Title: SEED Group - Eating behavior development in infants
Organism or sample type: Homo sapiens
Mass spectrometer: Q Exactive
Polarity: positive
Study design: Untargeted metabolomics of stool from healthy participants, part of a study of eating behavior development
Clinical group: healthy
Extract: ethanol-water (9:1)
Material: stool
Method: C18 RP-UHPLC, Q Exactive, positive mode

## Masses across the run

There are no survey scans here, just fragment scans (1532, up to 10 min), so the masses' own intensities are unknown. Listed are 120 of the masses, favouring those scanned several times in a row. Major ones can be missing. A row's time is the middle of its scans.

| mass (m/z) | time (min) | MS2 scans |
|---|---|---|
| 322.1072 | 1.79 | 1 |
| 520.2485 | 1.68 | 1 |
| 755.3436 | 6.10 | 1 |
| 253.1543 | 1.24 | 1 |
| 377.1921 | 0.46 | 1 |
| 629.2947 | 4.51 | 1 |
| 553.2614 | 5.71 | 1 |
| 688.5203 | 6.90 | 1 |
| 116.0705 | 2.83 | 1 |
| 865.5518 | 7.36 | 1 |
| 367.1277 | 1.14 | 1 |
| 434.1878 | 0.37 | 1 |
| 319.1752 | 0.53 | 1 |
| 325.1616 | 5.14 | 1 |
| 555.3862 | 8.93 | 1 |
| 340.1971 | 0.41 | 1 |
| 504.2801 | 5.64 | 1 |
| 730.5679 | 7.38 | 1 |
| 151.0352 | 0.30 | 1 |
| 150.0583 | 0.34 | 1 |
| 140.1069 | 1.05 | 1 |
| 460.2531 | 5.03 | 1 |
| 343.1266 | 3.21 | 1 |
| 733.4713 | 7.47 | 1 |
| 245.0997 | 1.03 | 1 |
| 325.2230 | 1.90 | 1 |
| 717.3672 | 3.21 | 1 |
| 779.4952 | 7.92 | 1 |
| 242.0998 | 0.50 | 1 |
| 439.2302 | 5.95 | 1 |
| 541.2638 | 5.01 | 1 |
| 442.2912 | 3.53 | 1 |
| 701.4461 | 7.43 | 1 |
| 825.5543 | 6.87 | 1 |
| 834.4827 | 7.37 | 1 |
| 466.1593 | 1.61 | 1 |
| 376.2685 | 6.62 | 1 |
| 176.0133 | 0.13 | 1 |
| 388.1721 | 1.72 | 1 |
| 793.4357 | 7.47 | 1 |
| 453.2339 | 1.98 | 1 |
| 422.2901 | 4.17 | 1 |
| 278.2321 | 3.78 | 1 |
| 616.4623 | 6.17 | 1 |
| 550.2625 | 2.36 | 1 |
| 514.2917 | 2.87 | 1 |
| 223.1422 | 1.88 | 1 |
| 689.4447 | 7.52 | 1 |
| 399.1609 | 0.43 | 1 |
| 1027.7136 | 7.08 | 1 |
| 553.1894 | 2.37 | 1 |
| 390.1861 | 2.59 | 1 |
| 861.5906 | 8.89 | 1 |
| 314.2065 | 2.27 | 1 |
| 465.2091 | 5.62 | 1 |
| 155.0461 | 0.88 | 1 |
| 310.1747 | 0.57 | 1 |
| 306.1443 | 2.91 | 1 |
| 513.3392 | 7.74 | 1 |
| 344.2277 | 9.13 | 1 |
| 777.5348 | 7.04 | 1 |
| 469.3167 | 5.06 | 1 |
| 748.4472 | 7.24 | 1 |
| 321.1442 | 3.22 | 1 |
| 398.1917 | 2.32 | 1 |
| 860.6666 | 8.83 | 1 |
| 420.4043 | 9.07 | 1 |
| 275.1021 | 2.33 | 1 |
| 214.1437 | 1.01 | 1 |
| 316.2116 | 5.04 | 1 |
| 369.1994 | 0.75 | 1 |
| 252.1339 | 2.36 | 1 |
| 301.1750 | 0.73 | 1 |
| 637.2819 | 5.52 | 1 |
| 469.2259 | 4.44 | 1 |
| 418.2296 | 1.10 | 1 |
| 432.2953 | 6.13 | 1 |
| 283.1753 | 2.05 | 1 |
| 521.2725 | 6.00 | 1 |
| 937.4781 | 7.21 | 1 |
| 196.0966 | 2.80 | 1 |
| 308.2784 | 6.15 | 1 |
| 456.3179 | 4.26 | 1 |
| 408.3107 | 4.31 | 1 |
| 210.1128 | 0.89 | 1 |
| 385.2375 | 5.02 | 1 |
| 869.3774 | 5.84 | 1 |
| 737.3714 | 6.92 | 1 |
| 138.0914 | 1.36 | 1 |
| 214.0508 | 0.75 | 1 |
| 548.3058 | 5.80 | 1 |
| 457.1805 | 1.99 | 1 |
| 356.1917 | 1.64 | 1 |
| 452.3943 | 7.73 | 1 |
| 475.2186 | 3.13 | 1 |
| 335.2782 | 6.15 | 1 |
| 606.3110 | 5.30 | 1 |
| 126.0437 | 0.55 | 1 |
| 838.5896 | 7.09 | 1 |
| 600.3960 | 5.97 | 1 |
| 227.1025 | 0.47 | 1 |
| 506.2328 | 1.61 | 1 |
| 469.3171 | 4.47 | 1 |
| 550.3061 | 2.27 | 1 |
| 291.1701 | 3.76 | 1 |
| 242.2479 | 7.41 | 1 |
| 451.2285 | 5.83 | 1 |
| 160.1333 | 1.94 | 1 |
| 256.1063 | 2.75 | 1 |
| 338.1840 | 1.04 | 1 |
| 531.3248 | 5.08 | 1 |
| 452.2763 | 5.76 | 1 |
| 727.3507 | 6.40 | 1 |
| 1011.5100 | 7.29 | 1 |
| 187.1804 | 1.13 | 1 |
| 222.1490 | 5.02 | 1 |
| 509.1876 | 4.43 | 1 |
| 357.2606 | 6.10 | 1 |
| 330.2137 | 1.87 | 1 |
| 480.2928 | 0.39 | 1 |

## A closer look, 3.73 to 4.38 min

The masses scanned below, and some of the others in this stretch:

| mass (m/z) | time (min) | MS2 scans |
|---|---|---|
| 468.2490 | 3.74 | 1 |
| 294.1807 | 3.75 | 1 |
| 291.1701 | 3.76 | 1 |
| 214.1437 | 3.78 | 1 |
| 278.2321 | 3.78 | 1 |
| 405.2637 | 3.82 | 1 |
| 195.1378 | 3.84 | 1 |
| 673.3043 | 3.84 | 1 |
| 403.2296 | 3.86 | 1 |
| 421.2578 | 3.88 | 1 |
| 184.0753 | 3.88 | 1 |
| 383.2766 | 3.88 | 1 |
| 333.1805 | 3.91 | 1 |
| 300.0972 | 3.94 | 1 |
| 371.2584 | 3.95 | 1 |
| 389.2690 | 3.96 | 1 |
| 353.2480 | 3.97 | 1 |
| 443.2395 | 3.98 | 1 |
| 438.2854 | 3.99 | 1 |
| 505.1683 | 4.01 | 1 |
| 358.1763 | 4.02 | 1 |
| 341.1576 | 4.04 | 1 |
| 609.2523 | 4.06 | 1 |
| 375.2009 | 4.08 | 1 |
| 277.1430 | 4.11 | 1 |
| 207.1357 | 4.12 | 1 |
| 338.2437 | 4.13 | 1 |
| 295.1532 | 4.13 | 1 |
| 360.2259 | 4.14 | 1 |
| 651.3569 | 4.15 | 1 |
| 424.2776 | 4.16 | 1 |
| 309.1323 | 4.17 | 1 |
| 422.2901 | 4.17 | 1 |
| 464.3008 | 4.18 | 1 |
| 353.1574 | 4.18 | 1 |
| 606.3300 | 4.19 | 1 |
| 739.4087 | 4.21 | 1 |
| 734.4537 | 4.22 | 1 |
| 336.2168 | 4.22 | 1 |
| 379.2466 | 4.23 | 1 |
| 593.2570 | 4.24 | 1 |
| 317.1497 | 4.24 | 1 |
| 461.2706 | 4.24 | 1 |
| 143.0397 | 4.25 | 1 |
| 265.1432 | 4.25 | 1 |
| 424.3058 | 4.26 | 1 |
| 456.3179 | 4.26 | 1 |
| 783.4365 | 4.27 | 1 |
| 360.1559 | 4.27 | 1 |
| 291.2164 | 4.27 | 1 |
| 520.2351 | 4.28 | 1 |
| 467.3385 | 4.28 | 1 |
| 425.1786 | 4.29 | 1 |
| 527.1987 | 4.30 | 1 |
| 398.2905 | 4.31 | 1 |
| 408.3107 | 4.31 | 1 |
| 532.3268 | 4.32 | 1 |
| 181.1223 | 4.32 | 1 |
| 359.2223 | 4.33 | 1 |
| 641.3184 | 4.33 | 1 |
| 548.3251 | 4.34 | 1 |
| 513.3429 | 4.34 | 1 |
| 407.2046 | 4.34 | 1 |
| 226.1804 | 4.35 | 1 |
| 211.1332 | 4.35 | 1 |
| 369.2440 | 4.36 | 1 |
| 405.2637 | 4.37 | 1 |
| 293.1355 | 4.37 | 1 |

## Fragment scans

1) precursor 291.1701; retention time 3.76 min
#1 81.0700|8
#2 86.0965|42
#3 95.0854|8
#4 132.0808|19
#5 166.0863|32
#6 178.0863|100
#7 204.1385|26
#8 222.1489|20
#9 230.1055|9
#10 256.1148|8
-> Likely formula C16H22N2O3 ([M+H]+, ion C16H23N2O3+). (p = 0.83)

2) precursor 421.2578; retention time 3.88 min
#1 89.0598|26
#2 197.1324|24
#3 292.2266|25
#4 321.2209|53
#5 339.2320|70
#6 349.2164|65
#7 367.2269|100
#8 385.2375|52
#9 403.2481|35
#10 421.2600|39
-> Precursor loses H2O to 403.2481, 2 H2O to 385.2375, 3 H2O to 367.2269. Small ions: 89.0598 C4H9O2+.

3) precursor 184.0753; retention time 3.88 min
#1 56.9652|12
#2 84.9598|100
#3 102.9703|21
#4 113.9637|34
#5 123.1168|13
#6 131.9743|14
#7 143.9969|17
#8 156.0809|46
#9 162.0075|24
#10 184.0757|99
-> Precursor loses CO to 156.0809. Best ion formula, uncertain: C12H10NO+. Possibly formed in the source.

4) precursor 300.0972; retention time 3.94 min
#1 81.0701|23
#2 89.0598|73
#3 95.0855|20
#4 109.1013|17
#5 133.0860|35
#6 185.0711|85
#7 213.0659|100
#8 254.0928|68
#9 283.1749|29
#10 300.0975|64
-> Precursor loses CH2O2 to 254.0928. Small ions: 109.1013 C8H13+, 95.0855 C7H11+, 89.0598 C4H9O2+, 81.0701 C6H9+. Candidate ion formulas, none certain: C15H14N3O4+, score 0.82. Top candidate: [M+H]+ of C15H13N3O4.

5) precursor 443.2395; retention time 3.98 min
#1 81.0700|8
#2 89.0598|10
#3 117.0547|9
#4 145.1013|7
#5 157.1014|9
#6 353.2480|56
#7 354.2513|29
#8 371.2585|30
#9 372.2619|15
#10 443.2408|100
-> Best ion formula, uncertain: C24H36NaO6+. (p = 0.63)

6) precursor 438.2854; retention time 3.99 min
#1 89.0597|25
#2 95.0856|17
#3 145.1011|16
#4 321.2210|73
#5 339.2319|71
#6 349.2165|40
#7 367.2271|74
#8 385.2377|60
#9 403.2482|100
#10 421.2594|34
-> Composition C24H40NO6+; not identified further. (p = 1.00) Likely class: Steroids and steroid derivatives.

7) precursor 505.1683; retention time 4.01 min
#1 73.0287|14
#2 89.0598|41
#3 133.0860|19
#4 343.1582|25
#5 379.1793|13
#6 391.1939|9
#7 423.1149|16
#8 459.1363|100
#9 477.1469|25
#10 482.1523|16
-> Small ions: 89.0598 C4H9O2+, 73.0287 C3H5O2+.

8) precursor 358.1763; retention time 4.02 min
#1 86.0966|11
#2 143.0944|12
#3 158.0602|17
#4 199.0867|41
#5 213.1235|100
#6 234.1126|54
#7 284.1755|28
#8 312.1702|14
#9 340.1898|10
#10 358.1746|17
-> C19H24N3O4+ fits the precursor's mass; [M+H]+ of C19H23N3O4. Structure not assigned.

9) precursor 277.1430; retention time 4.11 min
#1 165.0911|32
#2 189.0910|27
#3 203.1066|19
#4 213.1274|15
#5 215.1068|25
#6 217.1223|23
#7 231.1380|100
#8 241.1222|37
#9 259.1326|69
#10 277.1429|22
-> Composition C16H21O4+; not identified further. (p = 1.00)

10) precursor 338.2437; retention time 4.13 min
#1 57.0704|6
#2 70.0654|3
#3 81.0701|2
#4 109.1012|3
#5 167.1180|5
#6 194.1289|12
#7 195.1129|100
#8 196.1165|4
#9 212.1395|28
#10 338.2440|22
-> Likely formula C18H31N3O3 ([M+H]+, ion C18H32N3O3+). (p = 0.85)

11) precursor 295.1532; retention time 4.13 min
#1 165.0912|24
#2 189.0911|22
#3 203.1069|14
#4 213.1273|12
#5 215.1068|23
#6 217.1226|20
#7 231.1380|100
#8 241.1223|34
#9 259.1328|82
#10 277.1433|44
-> Likely formula C16H22O5 ([M+H]+, ion C16H23O5+). (p = 0.77).
Chance of each structure for C16H22O5 [M+H]+:
- Tocopheronic acid, CC1=C(C)C(=O)C(CCC(C)(O)CCC(=O)O)=C(C)C1=O (0.48)
- none of these (0.52)

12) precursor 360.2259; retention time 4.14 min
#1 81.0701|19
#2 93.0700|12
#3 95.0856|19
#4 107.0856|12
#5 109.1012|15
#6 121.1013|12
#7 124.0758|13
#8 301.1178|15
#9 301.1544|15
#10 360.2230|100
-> Comes out with scan 10, and together they fit one molecule, C18H31N3O3, as [M+H]+ there and [M+Na]+ here. Going by this scan only: Small ions: 124.0758 C7H10NO+, 109.1012 C8H13+, 95.0856 C7H11+, 93.0700 C7H9+, 81.0701 C6H9+.

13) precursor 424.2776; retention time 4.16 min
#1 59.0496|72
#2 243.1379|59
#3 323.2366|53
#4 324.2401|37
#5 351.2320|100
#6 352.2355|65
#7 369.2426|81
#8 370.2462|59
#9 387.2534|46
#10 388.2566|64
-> Precursor loses 2 H2O to 388.2566, 3 H2O to 370.2462. Likely formula C24H38O6 ([M+H]+, ion C24H39O6+). The selected precursor is its M+1 isotope peak. (p = 0.81)

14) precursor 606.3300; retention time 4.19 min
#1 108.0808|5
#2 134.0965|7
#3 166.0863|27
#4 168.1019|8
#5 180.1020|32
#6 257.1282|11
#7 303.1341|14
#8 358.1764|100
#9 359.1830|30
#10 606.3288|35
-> Small ions: 134.0965 C9H12N+, 108.0808 C7H10N+.

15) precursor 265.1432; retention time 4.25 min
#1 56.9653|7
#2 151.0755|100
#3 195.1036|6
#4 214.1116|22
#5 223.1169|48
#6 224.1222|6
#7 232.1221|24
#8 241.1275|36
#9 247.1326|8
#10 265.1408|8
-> Tentatively Gamma-CEHC, Cc1c(O)cc2c(c1C)OC(C)(CCC(=O)O)CC2 or a related isomer (C15H20O4, [M+H]+). Some main peaks are unassigned, so the spectrum may be mixed.

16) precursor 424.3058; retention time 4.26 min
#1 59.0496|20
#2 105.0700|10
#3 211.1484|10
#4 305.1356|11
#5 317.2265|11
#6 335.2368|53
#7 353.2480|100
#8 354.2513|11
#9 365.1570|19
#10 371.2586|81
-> Likely 3-Dehydrocholic acid, CC(CCC(=O)O)C1CCC2C3C(O)CC4CC(=O)CCC4(C)C3CC(O)C12C or a close isomer (C24H38O5, [M+NH4]+). (p = 0.84).
Chance of each structure for C24H38O5 [M+NH4]+:
- 3-Dehydrocholic acid, CC(CCC(=O)O)C1CCC2C3C(O)CC4CC(=O)CCC4(C)C3CC(O)C12C (0.19)
- none of these (0.81)

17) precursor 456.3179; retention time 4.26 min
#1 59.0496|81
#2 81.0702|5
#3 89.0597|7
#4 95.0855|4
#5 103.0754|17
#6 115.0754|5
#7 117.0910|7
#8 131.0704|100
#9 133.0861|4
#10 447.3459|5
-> Likely formula C21H42O9 ([M+NH4]+, ion C21H46NO9+). A better scan would help confirm this. (p = 0.89).
Chance of each structure for C21H42O9 [M+NH4]+:
- CC(O)COC(C)COC(C)COC(C)COC(C)COC(C)COCCC(=O)O (0.07)
- CC(O)COC(C)COC(C)COC(C)COC(C)COC(C)COC(C)C(=O)O (in silico) (0.05)
- none of these (0.88)

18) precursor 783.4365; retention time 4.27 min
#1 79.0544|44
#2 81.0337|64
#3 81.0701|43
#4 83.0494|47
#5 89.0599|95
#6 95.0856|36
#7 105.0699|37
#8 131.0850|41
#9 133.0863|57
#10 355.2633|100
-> Best ion formula, uncertain: C35H68NaO17+. This ion alone may not settle the call. (p = 0.72)

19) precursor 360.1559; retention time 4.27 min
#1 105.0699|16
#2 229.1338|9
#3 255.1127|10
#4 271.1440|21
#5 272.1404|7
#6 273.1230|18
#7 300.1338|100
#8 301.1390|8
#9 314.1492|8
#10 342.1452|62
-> Precursor loses H2O to 342.1452. Small ions: 105.0699 C8H9+. Candidate ion formulas, none certain: C18H22N3O5+, score 0.89. Top candidate: [M+H]+ of C18H21N3O5.

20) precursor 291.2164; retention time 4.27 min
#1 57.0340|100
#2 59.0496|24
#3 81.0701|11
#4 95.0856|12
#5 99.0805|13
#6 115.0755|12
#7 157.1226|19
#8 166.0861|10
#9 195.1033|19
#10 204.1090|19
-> Likely formula C15H30O5 ([M+H]+, ion C15H31O5+). (p = 0.79).
Chance of each structure for C15H30O5 [M+H]+:
- C=CCOCC(C)OCC(C)OCC(C)OCC(C)O (0.38)
- 2-[2-[2-(2-prop-2-enoxypropoxy)propoxy]propoxy]propan-1-ol, C=CCOC(C)COC(C)COC(C)COC(C)CO (0.23)
- C=CCOCC(CC)(CO)COCC(CC)(CO)CO (0.03)
- none of these (0.36)

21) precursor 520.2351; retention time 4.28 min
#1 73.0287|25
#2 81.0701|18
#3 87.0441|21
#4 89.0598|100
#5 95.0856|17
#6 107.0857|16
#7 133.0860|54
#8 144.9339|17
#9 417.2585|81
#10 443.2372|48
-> Small ions: 95.0856 C7H11+, 89.0598 C4H9O2+, 87.0441 C4H7O2+, 81.0701 C6H9+, 73.0287 C3H5O2+.

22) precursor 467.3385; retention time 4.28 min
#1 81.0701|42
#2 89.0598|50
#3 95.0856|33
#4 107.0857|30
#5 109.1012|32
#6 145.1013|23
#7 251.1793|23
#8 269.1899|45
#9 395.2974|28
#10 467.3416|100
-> Small ions: 109.1012 C8H13+, 107.0857 C8H11+, 95.0856 C7H11+, 89.0598 C4H9O2+, 81.0701 C6H9+. Candidate ion formulas, none certain: C27H47O6+, score 0.11. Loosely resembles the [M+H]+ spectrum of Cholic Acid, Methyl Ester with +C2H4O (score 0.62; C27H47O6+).

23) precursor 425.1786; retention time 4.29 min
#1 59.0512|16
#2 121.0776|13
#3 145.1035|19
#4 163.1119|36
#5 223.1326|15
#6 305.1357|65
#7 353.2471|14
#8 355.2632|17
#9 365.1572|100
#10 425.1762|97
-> Precursor loses C2H4O2 to 365.1572. Likely formula C19H30O9 ([M+Na]+, ion C19H30NaO9+). A better scan would help confirm this. (p = 0.91)

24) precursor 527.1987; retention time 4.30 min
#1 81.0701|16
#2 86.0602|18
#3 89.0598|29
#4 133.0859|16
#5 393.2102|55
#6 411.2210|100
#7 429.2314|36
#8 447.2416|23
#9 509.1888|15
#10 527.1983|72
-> Precursor loses H2O to 509.1888, SO3 to 447.2416. Small ions: 89.0598 C4H9O2+, 86.0602 C4H8NO+, 81.0701 C6H9+. Candidate ion formulas, none certain: C23H35N4O6S2+, score 0.09.

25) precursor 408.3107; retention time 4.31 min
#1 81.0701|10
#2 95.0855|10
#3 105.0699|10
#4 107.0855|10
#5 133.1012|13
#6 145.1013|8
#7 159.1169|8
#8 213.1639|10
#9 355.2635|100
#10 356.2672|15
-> Tentatively 7alpha-hydroxy-3-oxo-5beta-cholan-24-oate, CC(CCC(=O)O)C1CCC2C3C(O)CC4CC(=O)CCC4(C)C3CCC12C or a related isomer (C24H38O4, [M+NH4]+). (p = 0.66)

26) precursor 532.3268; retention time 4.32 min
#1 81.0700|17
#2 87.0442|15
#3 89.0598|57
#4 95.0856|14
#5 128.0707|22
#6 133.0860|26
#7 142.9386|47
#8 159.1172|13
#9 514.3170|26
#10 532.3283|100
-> Precursor loses H2O to 514.3170. Best ion formula, uncertain: C30H46NO7+. (p = 0.79)

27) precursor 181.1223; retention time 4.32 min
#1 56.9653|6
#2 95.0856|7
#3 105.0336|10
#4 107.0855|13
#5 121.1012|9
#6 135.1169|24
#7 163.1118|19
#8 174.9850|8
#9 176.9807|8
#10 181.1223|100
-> Precursor loses H2O to 163.1118, CH2O2 to 135.1169, C2H4O2 to 121.1012. Likely Dihydroactinidiolide, CC1(C)CCCC2(C)OC(=O)C=C12 (C11H16O2, [M+H]+). (p = 0.79).
Chance of each structure for C11H16O2 [M+H]+:
- Dihydroactinidiolide, CC1(C)CCCC2(C)OC(=O)C=C12 (0.79)
- none of these (0.21)

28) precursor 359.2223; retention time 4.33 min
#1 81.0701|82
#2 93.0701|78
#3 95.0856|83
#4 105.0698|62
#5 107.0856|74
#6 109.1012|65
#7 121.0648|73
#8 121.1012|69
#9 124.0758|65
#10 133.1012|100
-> Small ions: 121.0648 C8H9O+, 107.0856 C8H11+, 95.0856 C7H11+, 93.0701 C7H9+, 81.0701 C6H9+.

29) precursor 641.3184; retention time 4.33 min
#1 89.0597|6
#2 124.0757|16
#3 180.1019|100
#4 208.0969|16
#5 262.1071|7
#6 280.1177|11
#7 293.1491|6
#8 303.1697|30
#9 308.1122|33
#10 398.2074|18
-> Best ion formula, uncertain: C33H45N4O9+. This ion alone may not settle the call. (p = 0.63)

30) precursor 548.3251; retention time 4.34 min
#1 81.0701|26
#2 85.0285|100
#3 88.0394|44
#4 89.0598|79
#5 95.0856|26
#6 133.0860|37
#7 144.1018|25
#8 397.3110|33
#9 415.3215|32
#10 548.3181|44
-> Small ions: 95.0856 C7H11+, 89.0598 C4H9O2+, 88.0394 C3H6NO2+, 85.0285 C4H5O2+, 81.0701 C6H9+.

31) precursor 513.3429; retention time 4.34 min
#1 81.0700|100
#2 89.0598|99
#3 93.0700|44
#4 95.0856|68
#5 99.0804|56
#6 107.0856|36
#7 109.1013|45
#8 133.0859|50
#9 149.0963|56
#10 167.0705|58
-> Small ions: 149.0963 C10H13O+, 99.0804 C6H11O+, 95.0856 C7H11+, 89.0598 C4H9O2+, 81.0700 C6H9+. Candidate ion formulas, none certain: C28H49O8+, score 0.68. Top candidate: [M+H]+ of C28H48O8.

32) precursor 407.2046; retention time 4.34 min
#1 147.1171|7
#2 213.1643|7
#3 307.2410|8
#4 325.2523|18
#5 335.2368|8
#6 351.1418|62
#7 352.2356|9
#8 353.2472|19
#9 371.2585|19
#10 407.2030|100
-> Precursor loses C4H8 to 351.1418. Best ion formula, uncertain: C20H32NaO7+. A better scan would help confirm this.

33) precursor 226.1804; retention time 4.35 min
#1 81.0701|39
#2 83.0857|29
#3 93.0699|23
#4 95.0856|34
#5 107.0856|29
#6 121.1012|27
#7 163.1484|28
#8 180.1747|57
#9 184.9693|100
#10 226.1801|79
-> Precursor loses CH2O2 to 180.1747. Composition C13H24NO2+; not identified further. (p = 1.00)

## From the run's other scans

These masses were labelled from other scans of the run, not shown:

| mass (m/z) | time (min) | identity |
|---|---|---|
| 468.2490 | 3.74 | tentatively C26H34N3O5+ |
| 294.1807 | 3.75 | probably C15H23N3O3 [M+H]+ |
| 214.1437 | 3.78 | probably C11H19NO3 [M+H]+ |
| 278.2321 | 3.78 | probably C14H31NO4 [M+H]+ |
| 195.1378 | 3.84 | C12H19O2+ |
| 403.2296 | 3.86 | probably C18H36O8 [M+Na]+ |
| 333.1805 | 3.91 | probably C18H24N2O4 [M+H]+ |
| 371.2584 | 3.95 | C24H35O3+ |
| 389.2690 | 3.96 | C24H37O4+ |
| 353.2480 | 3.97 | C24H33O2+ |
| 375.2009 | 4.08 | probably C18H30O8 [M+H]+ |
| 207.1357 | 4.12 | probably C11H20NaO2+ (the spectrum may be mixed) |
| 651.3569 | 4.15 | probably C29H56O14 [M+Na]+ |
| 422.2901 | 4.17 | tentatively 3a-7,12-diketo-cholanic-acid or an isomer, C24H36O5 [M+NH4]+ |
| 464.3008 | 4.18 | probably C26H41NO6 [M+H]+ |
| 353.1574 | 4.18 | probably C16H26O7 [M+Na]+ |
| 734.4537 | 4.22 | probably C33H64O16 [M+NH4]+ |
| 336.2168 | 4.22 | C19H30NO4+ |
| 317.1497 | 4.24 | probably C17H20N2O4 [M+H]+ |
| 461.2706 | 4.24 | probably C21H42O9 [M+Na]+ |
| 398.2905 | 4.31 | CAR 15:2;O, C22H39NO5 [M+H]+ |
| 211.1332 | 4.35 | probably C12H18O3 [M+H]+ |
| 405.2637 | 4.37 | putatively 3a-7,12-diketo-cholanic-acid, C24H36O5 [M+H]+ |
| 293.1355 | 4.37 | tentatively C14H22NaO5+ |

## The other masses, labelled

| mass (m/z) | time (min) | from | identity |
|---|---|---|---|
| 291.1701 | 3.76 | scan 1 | probably C16H22N2O3 [M+H]+ |
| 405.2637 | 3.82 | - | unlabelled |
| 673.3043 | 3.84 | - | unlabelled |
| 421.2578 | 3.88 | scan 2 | unlabelled |
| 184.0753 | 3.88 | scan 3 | tentatively C12H10NO+ |
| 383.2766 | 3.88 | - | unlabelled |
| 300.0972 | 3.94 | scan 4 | unlabelled |
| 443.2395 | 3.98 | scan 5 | tentatively C24H36NaO6+ |
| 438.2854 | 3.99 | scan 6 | C24H40NO6+ |
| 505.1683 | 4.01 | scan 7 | unlabelled |
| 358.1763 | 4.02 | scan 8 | probably C19H23N3O4 [M+H]+ |
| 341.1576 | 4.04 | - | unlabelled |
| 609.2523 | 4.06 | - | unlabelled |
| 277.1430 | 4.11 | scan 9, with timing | probably [M+H-H2O]+ of the molecule that gives 295.1532 (C16H22O5) |
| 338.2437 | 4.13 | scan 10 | probably C18H31N3O3 [M+H]+ |
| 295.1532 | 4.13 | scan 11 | probably C16H22O5 [M+H]+ |
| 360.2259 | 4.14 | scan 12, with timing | probably [M+Na]+ of the molecule that gives 338.2437 (C18H31N3O3) |
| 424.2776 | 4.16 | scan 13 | perhaps an isotope peak of C24H39O6+ |
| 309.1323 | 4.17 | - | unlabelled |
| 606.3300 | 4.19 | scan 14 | unlabelled |
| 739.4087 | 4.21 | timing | probably [M+Na]+ of the molecule that gives 734.4537 (C33H64O16) |
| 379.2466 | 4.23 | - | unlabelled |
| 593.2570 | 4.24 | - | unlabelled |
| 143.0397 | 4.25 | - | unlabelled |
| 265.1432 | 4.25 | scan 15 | tentatively Gamma-CEHC or an isomer, C15H20O4 [M+H]+ (the spectrum may be mixed) |
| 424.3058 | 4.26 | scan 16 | likely 3-Dehydrocholic acid or an isomer, C24H38O5 [M+NH4]+ |
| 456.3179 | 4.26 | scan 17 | probably C21H42O9 [M+NH4]+ |
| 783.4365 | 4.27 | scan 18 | tentatively C35H68NaO17+ |
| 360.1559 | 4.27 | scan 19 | unlabelled |
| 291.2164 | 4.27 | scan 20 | probably C15H30O5 [M+H]+ |
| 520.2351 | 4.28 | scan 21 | unlabelled |
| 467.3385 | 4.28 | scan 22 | unlabelled |
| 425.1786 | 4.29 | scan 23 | probably C19H30O9 [M+Na]+ |
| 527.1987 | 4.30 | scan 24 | unlabelled |
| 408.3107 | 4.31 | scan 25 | tentatively 7alpha-hydroxy-3-oxo-5beta-cholan-24-oate or an isomer, C24H38O4 [M+NH4]+ |
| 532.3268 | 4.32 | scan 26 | tentatively C30H46NO7+ |
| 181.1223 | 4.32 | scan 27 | likely Dihydroactinidiolide, C11H16O2 [M+H]+ |
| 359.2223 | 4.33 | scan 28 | unlabelled |
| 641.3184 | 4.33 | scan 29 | tentatively C33H45N4O9+ |
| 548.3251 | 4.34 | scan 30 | unlabelled |
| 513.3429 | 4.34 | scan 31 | unlabelled |
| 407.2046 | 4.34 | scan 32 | tentatively C20H32NaO7+ |
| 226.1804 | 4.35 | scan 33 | C13H24NO2+ |
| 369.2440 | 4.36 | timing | probably [M+H-2H2O]+ of the molecule that gives 405.2637 (putatively 3a-7,12-diketo-cholanic-acid) |

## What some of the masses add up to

- At 4.13 min, 2 masses probably come from one molecule, C18H31N3O3: 338.2437 [M+H]+ and 360.2259 [M+Na]+.
- At 4.13 min, 2 masses probably come from one molecule, C16H22O5: 295.1532 [M+H]+ and 277.1430 [M+H-H2O]+.
- At 4.22 min, 2 masses probably come from one molecule, C33H64O16: 734.4537 [M+NH4]+ and 739.4087 [M+Na]+.
- At 4.37 min, 2 masses probably come from one molecule, putatively 3a-7,12-diketo-cholanic-acid (C24H36O5): 405.2637 [M+H]+ and 369.2440 [M+H-2H2O]+.